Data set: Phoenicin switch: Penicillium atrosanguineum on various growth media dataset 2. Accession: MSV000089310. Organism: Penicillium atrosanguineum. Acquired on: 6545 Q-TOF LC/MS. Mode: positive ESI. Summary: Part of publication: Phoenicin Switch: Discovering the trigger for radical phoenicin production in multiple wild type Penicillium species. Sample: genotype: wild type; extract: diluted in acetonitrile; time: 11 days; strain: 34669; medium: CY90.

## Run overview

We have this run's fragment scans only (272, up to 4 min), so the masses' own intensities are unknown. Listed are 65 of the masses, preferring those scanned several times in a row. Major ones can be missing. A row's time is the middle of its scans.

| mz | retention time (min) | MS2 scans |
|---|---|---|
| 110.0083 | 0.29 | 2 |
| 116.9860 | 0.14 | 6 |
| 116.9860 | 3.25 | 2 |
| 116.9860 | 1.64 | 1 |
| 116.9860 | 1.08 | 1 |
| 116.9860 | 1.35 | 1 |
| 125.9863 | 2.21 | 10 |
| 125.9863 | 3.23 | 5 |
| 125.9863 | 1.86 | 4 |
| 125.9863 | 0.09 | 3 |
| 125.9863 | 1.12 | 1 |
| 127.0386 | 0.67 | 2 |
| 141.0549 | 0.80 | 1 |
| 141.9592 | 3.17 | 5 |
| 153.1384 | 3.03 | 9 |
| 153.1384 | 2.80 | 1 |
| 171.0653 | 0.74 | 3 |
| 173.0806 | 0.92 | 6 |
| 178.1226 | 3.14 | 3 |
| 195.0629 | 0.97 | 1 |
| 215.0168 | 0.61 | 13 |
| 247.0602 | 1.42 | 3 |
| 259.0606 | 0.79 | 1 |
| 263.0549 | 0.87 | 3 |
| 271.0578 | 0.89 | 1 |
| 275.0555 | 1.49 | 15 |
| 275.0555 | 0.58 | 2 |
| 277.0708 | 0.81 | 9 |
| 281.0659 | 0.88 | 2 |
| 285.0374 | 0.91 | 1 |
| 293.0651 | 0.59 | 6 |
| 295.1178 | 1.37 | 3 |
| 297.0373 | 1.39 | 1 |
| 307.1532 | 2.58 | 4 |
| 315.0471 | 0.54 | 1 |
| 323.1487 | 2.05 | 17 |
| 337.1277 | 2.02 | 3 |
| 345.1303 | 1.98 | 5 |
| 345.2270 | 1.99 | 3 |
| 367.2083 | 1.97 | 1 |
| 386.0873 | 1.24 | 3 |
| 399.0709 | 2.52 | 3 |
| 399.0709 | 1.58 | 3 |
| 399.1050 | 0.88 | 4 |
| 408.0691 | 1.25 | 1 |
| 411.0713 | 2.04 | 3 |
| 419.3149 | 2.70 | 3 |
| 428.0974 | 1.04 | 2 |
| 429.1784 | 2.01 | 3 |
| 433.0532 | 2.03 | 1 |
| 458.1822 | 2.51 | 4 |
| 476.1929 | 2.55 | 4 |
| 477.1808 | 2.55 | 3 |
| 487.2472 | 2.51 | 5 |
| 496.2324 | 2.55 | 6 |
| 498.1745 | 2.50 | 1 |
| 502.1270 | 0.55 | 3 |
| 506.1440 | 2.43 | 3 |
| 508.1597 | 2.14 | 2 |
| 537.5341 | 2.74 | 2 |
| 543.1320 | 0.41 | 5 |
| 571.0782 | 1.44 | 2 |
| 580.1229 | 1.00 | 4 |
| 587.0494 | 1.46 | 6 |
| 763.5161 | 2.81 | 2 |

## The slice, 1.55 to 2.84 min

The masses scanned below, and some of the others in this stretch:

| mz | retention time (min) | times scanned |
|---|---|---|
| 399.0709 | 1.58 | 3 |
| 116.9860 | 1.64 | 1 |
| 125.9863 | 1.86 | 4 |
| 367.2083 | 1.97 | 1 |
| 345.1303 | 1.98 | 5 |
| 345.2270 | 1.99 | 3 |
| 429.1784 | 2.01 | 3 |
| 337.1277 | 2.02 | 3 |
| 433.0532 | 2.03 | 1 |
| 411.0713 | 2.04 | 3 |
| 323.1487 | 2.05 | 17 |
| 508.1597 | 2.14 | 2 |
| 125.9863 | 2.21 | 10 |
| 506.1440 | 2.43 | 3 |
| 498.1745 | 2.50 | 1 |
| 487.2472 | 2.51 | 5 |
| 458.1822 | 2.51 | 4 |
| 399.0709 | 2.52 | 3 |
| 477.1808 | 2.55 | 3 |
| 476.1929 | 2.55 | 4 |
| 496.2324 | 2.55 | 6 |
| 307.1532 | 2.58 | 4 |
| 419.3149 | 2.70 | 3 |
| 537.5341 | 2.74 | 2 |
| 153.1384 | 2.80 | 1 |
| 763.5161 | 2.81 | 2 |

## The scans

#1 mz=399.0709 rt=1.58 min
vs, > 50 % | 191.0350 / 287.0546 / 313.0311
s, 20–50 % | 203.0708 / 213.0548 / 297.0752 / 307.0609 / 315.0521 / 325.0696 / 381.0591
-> Best ion formula, uncertain: C20H15O9+. Confidence 0.79.
Peak formulas, by exact mass:
  191.0350 = C10H7O4+
  203.0708 = C12H11O3+
  213.0548 = C13H9O3+
  287.0546 = C15H11O6+
  297.0752 = C17H13O5+
  307.0609 = C18H11O5+ (C2H4O4 lost)
  313.0311 = C16H9O7+ (C4H6O2 lost)
  315.0521 = C16H11O7+ (C4H4O2 lost)
  325.0696 = C18H13O6+ (C2H2O3 lost)
  381.0591 = C20H13O8+ (H2O lost)

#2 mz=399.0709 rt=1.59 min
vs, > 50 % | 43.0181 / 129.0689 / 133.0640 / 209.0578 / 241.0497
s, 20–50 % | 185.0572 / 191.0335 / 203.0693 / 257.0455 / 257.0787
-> Best ion formula, uncertain: C20H15O9+. A better scan would help confirm this. Confidence 0.80.
Peak formulas, by exact mass:
  43.0181 = C2H3O+
  129.0689 = C10H9+
  133.0640 = C9H9O+
  185.0572 = C12H9O2+
  191.0335 = C10H7O4+
  203.0693 = C12H11O3+
  209.0578 = C14H9O2+
  241.0497 = C14H9O4+
  257.0455 = C14H9O5+

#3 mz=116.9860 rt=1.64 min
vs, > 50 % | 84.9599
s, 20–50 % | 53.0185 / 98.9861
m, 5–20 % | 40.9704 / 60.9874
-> Likely inorganic or metal-containing ion. A better scan would help confirm this. Confidence 0.75.

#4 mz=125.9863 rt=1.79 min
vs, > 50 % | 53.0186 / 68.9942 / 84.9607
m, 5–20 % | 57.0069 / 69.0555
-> Likely inorganic or metal-containing ion. A better scan would help confirm this. Confidence 0.71.

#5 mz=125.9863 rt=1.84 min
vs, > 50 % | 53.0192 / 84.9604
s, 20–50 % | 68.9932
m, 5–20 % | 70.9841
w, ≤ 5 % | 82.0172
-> Likely inorganic or metal-containing ion. A better scan would help confirm this. Confidence 0.71.

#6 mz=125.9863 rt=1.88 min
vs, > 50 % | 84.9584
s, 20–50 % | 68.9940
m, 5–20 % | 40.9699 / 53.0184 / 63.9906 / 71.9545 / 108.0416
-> Likely inorganic or metal-containing ion. A better scan would help confirm this. Confidence 0.67.

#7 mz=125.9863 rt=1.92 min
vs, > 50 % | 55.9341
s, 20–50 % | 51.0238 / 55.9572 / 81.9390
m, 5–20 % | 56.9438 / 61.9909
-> Likely inorganic or metal-containing ion. A better scan would help confirm this. Confidence 0.54.

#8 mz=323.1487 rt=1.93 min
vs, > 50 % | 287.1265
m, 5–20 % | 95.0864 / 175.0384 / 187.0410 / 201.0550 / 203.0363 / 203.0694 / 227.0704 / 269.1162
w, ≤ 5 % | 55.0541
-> Likely formula C17H22O6 ([M+H]+, ion C17H23O6+). Confidence 0.89.
Peak formulas, by exact mass:
  55.0541 = C4H7+
  95.0864 = C7H11+
  175.0384 = C10H7O3+
  203.0694 = C12H11O3+
  227.0704 = C14H11O3+
  269.1162 = C17H17O3+ (3 H2O lost)
  287.1265 = C17H19O4+ (2 H2O lost)

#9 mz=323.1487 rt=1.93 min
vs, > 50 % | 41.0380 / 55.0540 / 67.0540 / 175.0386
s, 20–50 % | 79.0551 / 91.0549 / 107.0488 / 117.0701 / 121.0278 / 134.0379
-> Likely metal adduct ion. Confidence 0.61.

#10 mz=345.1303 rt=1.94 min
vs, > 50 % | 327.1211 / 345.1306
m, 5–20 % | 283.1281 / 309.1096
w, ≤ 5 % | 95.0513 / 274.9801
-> Comes out with scan 8, and the two masses fit one molecule, C17H22O6, as [M+H]+ there and [M+Na]+ here. The ion is then C17H22NaO6+.
Peak formulas, by exact mass:
  283.1281 = C16H20NaO3+ (CH2O3 lost)
  327.1211 = C17H20NaO5+ (H2O lost)
  345.1306 = precursor

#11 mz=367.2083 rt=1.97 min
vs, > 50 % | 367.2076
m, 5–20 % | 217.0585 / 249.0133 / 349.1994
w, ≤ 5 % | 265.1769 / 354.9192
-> The ion is C18H32NaO6+. This ion alone may not settle the call.

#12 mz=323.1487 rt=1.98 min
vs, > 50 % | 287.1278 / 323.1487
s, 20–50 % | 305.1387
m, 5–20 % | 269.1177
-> Likely formula C17H22O6 ([M+H]+, ion C17H23O6+). Confidence 0.87.
Peak formulas, by exact mass:
  269.1177 = C17H17O3+ (3 H2O lost)
  287.1278 = C17H19O4+ (2 H2O lost)
  305.1387 = C17H21O5+ (H2O lost)
  323.1487 = precursor

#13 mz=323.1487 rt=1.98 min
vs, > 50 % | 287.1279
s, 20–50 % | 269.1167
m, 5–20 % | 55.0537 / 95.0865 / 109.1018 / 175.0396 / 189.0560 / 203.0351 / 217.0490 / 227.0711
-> Likely formula C17H22O6 ([M+H]+, ion C17H23O6+). A better scan would help confirm this. Confidence 0.86.
Peak formulas, by exact mass:
  55.0537 = C4H7+
  95.0865 = C7H11+
  109.1018 = C8H13+
  175.0396 = C10H7O3+
  189.0560 = C11H9O3+
  227.0711 = C14H11O3+
  269.1167 = C17H17O3+ (3 H2O lost)
  287.1279 = C17H19O4+ (2 H2O lost)

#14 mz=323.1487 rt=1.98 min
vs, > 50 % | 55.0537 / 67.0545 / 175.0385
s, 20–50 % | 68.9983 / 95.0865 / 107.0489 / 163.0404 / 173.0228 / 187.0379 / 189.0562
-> Likely metal adduct ion. Confidence 0.61.

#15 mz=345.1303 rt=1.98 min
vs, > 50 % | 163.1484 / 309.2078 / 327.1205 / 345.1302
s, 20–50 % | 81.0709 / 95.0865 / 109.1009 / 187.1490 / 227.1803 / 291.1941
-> Elutes with scan 8, and the two masses fit one molecule, C17H22O6, as [M+H]+ there and [M+Na]+ here. The ion is then C17H22NaO6+.
Peak formulas, by exact mass:
  81.0709 = C6H9+
  95.0865 = C7H11+
  109.1009 = C8H13+
  163.1484 = C12H19+
  187.1490 = C14H19+
  327.1205 = C17H20NaO5+ (H2O lost)
  345.1302 = precursor

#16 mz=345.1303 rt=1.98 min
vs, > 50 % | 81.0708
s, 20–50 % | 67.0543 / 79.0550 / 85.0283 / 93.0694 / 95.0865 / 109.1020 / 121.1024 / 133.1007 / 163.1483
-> Comes out with scan 8, and the two masses fit one molecule, C17H22O6, as [M+H]+ there and [M+Na]+ here. That would make the ion C17H22NaO6+.
Peak formulas, by exact mass:
  67.0543 = C5H7+
  79.0550 = C6H7+
  81.0708 = C6H9+
  85.0283 = C4H5O2+
  93.0694 = C7H9+
  95.0865 = C7H11+
  109.1020 = C8H13+
  121.1024 = C9H13+
  133.1007 = C10H13+
  163.1483 = C12H19+

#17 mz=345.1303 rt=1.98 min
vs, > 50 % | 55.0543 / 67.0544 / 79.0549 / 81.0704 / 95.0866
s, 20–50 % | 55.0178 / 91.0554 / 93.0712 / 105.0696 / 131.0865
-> Appears at about the same time as scan 8, and together they fit one molecule, C17H22O6, as [M+H]+ there and [M+Na]+ here. That would make the ion C17H22NaO6+.
Peak formulas, by exact mass:
  55.0178 = C3H3O+
  55.0543 = C4H7+
  67.0544 = C5H7+
  79.0549 = C6H7+
  81.0704 = C6H9+
  91.0554 = C7H7+
  93.0712 = C7H9+
  95.0866 = C7H11+
  105.0696 = C8H9+
  131.0865 = C10H11+

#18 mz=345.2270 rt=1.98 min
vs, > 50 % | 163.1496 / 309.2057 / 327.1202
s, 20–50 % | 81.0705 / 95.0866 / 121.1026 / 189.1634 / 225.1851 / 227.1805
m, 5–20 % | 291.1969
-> Likely formula C18H32O6 ([M+H]+, ion C18H33O6+). Confidence 0.83.
Peak formulas, by exact mass:
  81.0705 = C6H9+
  95.0866 = C7H11+
  121.1026 = C9H13+
  163.1496 = C12H19+
  189.1634 = C14H21+
  225.1851 = C14H25O2+
  227.1805 = C17H23+
  291.1969 = C18H27O3+ (3 H2O lost)
  309.2057 = C18H29O4+ (2 H2O lost)
Candidates for C18H32O6 [M+H]+, with the chance of each:
  0.13 Gliomasolide D, CC(O)CCCC1CCCCCC(O)CC(O)C(O)C=CC(=O)O1
  0.87 other

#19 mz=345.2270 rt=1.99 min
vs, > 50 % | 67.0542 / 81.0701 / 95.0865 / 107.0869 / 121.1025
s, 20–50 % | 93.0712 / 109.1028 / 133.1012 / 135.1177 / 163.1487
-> Likely formula C18H32O6 ([M+H]+, ion C18H33O6+). Confidence 0.76.
Peak formulas, by exact mass:
  67.0542 = C5H7+
  81.0701 = C6H9+
  93.0712 = C7H9+
  95.0865 = C7H11+
  107.0869 = C8H11+
  121.1025 = C9H13+
  133.1012 = C10H13+
  135.1177 = C10H15+
  163.1487 = C12H19+

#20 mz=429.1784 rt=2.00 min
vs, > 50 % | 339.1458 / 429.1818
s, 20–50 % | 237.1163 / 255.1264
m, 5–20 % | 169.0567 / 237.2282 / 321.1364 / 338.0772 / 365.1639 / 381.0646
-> Neutral losses: CH2O2 + H2O to 365.1639.

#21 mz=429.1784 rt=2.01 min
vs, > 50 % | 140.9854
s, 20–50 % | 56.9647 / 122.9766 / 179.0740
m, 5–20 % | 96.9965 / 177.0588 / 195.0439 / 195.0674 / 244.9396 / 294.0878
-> Ranked ion formulas (unconfirmed): C17H35O8P2+, score 0.09.

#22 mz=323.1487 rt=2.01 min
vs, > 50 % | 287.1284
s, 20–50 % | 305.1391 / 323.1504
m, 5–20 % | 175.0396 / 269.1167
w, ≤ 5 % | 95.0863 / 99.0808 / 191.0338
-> Best ion formula, uncertain: C17H23O6+. Confidence 0.74.
Peak formulas, by exact mass:
  95.0863 = C7H11+
  99.0808 = C6H11O+
  175.0396 = C10H7O3+
  191.0338 = C10H7O4+
  269.1167 = C17H17O3+ (3 H2O lost)
  287.1284 = C17H19O4+ (2 H2O lost)
  305.1391 = C17H21O5+ (H2O lost)
  323.1504 = precursor

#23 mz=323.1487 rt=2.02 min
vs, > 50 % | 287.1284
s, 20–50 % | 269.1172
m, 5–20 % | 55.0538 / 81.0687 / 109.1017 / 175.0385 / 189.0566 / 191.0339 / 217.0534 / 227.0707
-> Likely formula C17H22O6 ([M+H]+, ion C17H23O6+). Confidence 0.89.
Peak formulas, by exact mass:
  55.0538 = C4H7+
  81.0687 = C6H9+
  109.1017 = C8H13+
  175.0385 = C10H7O3+
  191.0339 = C10H7O4+
  227.0707 = C14H11O3+
  269.1172 = C17H17O3+ (3 H2O lost)
  287.1284 = C17H19O4+ (2 H2O lost)

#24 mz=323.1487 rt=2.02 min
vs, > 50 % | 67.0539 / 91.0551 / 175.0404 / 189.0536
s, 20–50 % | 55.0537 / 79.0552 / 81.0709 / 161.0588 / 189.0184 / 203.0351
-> Likely metal adduct ion. Confidence 0.61.

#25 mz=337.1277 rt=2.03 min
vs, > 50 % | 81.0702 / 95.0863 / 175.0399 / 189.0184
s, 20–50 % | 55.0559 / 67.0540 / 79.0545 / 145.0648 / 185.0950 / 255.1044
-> Likely formula C17H20O7 ([M+H]+, ion C17H21O7+). Confidence 0.88.
Peak formulas, by exact mass:
  55.0559 = C4H7+
  67.0540 = C5H7+
  79.0545 = C6H7+
  81.0702 = C6H9+
  95.0863 = C7H11+
  145.0648 = C10H9O+
  175.0399 = C10H7O3+
  185.0950 = C13H13O+

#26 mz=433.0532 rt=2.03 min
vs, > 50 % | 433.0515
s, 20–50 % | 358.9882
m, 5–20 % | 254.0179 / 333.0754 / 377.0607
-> Likely formula C21H14O9 ([M+Na]+, ion C21H14NaO9+). This ion alone may not settle the call. Confidence 0.72.

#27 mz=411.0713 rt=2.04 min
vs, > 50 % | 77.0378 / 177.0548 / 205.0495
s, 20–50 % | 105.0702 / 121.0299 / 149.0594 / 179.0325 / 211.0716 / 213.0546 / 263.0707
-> Comes out with scan 26, and together they fit one molecule, C21H14O9, as [M+Na]+ there and [M+H]+ here. So this ion is probably C21H15O9+.
Peak formulas, by exact mass:
  77.0378 = C6H5+
  121.0299 = C7H5O2+
  149.0594 = C9H9O2+
  177.0548 = C10H9O3+
  179.0325 = C9H7O4+
  205.0495 = C11H9O4+
  213.0546 = C13H9O3+
  263.0707 = C17H11O3+

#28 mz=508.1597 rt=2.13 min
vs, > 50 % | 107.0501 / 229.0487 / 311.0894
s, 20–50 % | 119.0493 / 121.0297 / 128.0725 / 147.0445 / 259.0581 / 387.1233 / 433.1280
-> Best ion formula, uncertain: C27H26NO9+. Confidence 0.54.
Peak formulas, by exact mass:
  107.0501 = C7H7O+
  119.0493 = C8H7O+
  121.0297 = C7H5O2+
  147.0445 = C9H7O2+
  229.0487 = C13H9O4+
  259.0581 = C14H11O5+
  311.0894 = C18H15O5+
  387.1233 = C24H19O5+
  433.1280 = C25H21O7+ (C2H5NO2 lost)

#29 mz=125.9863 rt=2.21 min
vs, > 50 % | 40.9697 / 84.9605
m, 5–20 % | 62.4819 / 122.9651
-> Likely inorganic or metal-containing ion. A better scan would help confirm this. Confidence 0.71.

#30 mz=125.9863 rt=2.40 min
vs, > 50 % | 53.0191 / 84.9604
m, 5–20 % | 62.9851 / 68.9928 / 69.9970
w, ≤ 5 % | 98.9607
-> Likely inorganic or metal-containing ion. A better scan would help confirm this. Confidence 0.69.

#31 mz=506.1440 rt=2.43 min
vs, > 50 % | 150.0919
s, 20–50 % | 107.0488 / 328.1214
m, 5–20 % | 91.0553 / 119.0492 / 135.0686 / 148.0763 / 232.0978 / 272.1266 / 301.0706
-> Ranked ion formulas (unconfirmed): C27H24NO9+, score 0.16.

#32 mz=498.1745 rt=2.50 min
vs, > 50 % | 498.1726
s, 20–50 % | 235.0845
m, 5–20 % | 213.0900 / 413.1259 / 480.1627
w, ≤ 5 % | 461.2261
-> Likely formula C25H25N5O5 ([M+Na]+, ion C25H25N5NaO5+). Confidence 0.89. Class: Diazanaphthalenes. This ion alone may not settle the call.
Peak formulas, by exact mass:
  413.1259 = C23H17N4O4+
  480.1627 = C25H23N5NaO4+ (H2O lost)
  498.1726 = precursor

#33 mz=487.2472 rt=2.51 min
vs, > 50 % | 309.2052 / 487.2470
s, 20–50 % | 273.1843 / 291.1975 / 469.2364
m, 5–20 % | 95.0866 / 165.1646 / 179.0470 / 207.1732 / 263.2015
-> Neutral losses: H2O to 469.2364. Ranked ion formulas (unconfirmed): C31H35O5+, score 0.52; C24H39O10+, score 0.32. Under C31H35O5+: assigned product ions: 469.2364 C31H33O4+, 291.1975 C18H27O3+, 273.1843 C18H25O2+, 263.2015 C17H27O2+, 207.1732 C14H23O+, 179.0470 C13H7O+, 165.1646 C12H21+, 95.0866 C7H11+.

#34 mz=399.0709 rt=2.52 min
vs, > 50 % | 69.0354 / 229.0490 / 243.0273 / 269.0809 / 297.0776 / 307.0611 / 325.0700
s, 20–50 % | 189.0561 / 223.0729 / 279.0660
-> Likely formula C20H14O9 ([M+H]+, ion C20H15O9+). Confidence 0.73.
Peak formulas, by exact mass:
  189.0561 = C11H9O3+
  223.0729 = C15H11O2+
  229.0490 = C13H9O4+
  243.0273 = C13H7O5+
  269.0809 = C16H13O4+
  279.0660 = C17H11O4+
  297.0776 = C17H13O5+
  307.0611 = C18H11O5+ (C2H4O4 lost)
  325.0700 = C18H13O6+ (C2H2O3 lost)

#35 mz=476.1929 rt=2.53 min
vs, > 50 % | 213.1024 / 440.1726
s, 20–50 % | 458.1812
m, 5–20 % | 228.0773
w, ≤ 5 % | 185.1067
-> Comes out with scan 32, and together they fit one molecule, C25H25N5O5, as [M+Na]+ there and [M+H]+ here. So this ion is probably C25H26N5O5+.
Peak formulas, by exact mass:
  185.1067 = C12H13N2+
  213.1024 = C13H13N2O+
  228.0773 = C12H10N3O2+
  440.1726 = C25H22N5O3+ (2 H2O lost)
  458.1812 = C25H24N5O4+ (H2O lost)

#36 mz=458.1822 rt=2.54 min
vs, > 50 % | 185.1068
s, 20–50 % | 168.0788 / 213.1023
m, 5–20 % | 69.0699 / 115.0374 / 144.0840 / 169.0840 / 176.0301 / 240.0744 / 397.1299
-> The ion is C25H24N5O4+. Confidence 0.99. Class: Diazanaphthalenes.
Peak formulas, by exact mass:
  69.0699 = C5H9+
  168.0788 = C12H10N+
  185.1068 = C12H13N2+
  213.1023 = C13H13N2O+
  397.1299 = C23H17N4O3+ (C2H7NO lost)

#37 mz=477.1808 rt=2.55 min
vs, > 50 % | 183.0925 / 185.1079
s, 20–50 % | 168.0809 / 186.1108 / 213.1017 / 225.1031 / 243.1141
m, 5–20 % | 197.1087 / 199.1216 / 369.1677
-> Likely formula C25H24N4O6 ([M+H]+, ion C25H25N4O6+). Confidence 0.90.
Peak formulas, by exact mass:
  168.0809 = C12H10N+
  183.0925 = C12H11N2+
  185.1079 = C12H13N2+
  197.1087 = C13H13N2+
  199.1216 = C13H15N2+
  213.1017 = C13H13N2O+
  225.1031 = C14H13N2O+
Candidates for C25H24N4O6 [M+H]+, with the chance of each:
  0.17 CC(=O)c1nc2ccccc2c(=O)n1C(CC1(O)c2ccccc2N2C(=O)C(C)(C)NC21)C(=O)O
  0.83 other

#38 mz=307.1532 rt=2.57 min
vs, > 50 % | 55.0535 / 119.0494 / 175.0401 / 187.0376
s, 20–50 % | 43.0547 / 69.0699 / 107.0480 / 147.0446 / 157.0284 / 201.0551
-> Likely formula C17H22O5 ([M+H]+, ion C17H23O5+). Confidence 0.89.
Peak formulas, by exact mass:
  43.0547 = C3H7+
  55.0535 = C4H7+
  69.0699 = C5H9+
  107.0480 = C7H7O+
  119.0494 = C8H7O+
  147.0446 = C9H7O2+
  175.0401 = C10H7O3+
Candidates for C17H22O5 [M+H]+, with the chance of each:
  0.15 CCCCCCCC1CC2=CC(=O)C(C(=O)O)=C(O)C2=CO1
  0.85 other

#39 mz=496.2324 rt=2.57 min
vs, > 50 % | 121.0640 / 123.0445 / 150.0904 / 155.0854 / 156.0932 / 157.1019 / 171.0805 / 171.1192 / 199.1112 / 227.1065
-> The ion is C28H34NO7+. Confidence 0.91.
Peak formulas, by exact mass:
  121.0640 = C8H9O+
  123.0445 = C7H7O2+
  150.0904 = C9H12NO+
  155.0854 = C12H11+
  157.1019 = C12H13+
  171.0805 = C12H11O+
  199.1112 = C14H15O+
  227.1065 = C15H15O2+

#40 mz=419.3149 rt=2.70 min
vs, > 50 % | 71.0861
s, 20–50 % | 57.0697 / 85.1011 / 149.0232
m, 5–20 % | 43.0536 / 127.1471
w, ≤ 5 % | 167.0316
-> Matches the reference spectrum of Bis(3,5,5-trimethylhexyl) phthalate. Formula C26H42O4, ion [M+H]+, structure CC(CCOC(=O)c1ccccc1C(=O)OCCC(C)CC(C)(C)C)CC(C)(C)C. The spectrum does not separate it from Diisononyl phthalate (CC(C)CCCCCCOC(=O)c1ccccc1C(=O)OCCCCCCC(C)C).
Peak formulas, by exact mass:
  43.0536 = C3H7+
  57.0697 = C4H9+
  71.0861 = C5H11+
  85.1011 = C6H13+
  127.1471 = C9H19+
  149.0232 = C8H5O3+
  167.0316 = C8H7O4+

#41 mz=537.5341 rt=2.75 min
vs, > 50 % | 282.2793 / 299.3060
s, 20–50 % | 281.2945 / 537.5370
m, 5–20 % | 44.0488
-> [M+H]+ of C34H68N2O2; probably N-[2-(hexadecanoylamino)ethyl]hexadecanamide, CCCCCCCCCCCCCCCC(=O)NCCNC(=O)CCCCCCCCCCCCCCC or a near isomer. Confidence 0.72. Class: Fatty Acyls.
Peak formulas, by exact mass:
  44.0488 = C2H6N+
  281.2945 = C18H37N2+
  282.2793 = C18H36NO+
  299.3060 = C18H39N2O+
  537.5370 = precursor

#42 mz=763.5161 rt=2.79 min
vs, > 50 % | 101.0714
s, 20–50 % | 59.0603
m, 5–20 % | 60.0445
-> Fragments with one fitting formula: 101.0714 C4H9N2O+, 60.0445 C2H6NO+, 59.0603 C2H7N2+.

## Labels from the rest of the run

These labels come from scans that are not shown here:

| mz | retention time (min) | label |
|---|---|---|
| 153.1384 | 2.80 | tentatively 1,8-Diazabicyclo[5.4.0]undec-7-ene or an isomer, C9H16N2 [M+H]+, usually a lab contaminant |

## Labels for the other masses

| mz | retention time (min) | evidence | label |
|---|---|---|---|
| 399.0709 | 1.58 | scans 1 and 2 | tentatively C20H15O9+ |
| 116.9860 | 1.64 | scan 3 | probably an inorganic or metal-containing ion |
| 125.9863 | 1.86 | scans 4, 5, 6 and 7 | probably an inorganic or metal-containing ion |
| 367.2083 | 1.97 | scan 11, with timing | probably [M+Na]+ of the molecule that gives 345.2270 (C18H32O6) |
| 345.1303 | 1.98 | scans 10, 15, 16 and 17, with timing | probably [M+Na]+ of the molecule that gives 323.1487 (C17H22O6) |
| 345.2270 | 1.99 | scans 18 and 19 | probably C18H32O6 [M+H]+ |
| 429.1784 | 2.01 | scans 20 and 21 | unassigned |
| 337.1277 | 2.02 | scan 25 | probably C17H20O7 [M+H]+ |
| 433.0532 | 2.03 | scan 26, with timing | probably [M+Na]+ of the molecule that gives 411.0713 (C21H14O9) |
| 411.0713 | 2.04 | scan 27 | probably C21H14O9 [M+H]+ |
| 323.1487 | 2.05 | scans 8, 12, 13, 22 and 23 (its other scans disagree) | probably C17H22O6 [M+H]+ |
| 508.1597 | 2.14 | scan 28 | tentatively C27H26NO9+ |
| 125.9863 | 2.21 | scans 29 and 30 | probably an inorganic or metal-containing ion |
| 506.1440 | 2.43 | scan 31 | unassigned |
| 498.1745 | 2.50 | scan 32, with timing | probably [M+Na]+ of the molecule that gives 476.1929 (C25H25N5O5) |
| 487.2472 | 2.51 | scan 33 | unassigned |
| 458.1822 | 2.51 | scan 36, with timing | probably [M+H-H2O]+ of the molecule that gives 476.1929 (C25H25N5O5) |
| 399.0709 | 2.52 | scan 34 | probably C20H14O9 [M+H]+ |
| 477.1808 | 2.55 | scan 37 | probably C25H24N4O6 [M+H]+ |
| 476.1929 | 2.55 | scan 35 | probably C25H25N5O5 [M+H]+ |
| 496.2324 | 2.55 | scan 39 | C28H34NO7+ |
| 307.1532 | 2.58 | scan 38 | probably C17H22O5 [M+H]+ |
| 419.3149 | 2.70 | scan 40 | putatively Bis(3,5,5-trimethylhexyl) phthalate or an isomer, C26H42O4 [M+H]+, usually a lab contaminant |
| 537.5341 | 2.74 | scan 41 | likely N-[2-(hexadecanoylamino)ethyl]hexadecanamide or an isomer, C34H68N2O2 [M+H]+, usually a lab contaminant |
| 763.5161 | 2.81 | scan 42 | unassigned |

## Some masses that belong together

- At 1.99 min, 2 masses probably come from one molecule, C18H32O6: 345.2270 [M+H]+ and 367.2083 [M+Na]+.
- At 2.04 min, 2 masses probably come from one molecule, C21H14O9: 411.0713 [M+H]+ and 433.0532 [M+Na]+.
- At 2.05 min, 2 masses probably come from one molecule, C17H22O6: 323.1487 [M+H]+ and 345.1303 [M+Na]+.
- At 2.55 min, 3 masses probably come from one molecule, C25H25N5O5: 476.1929 [M+H]+, 498.1745 [M+Na]+ and 458.1822 [M+H-H2O]+.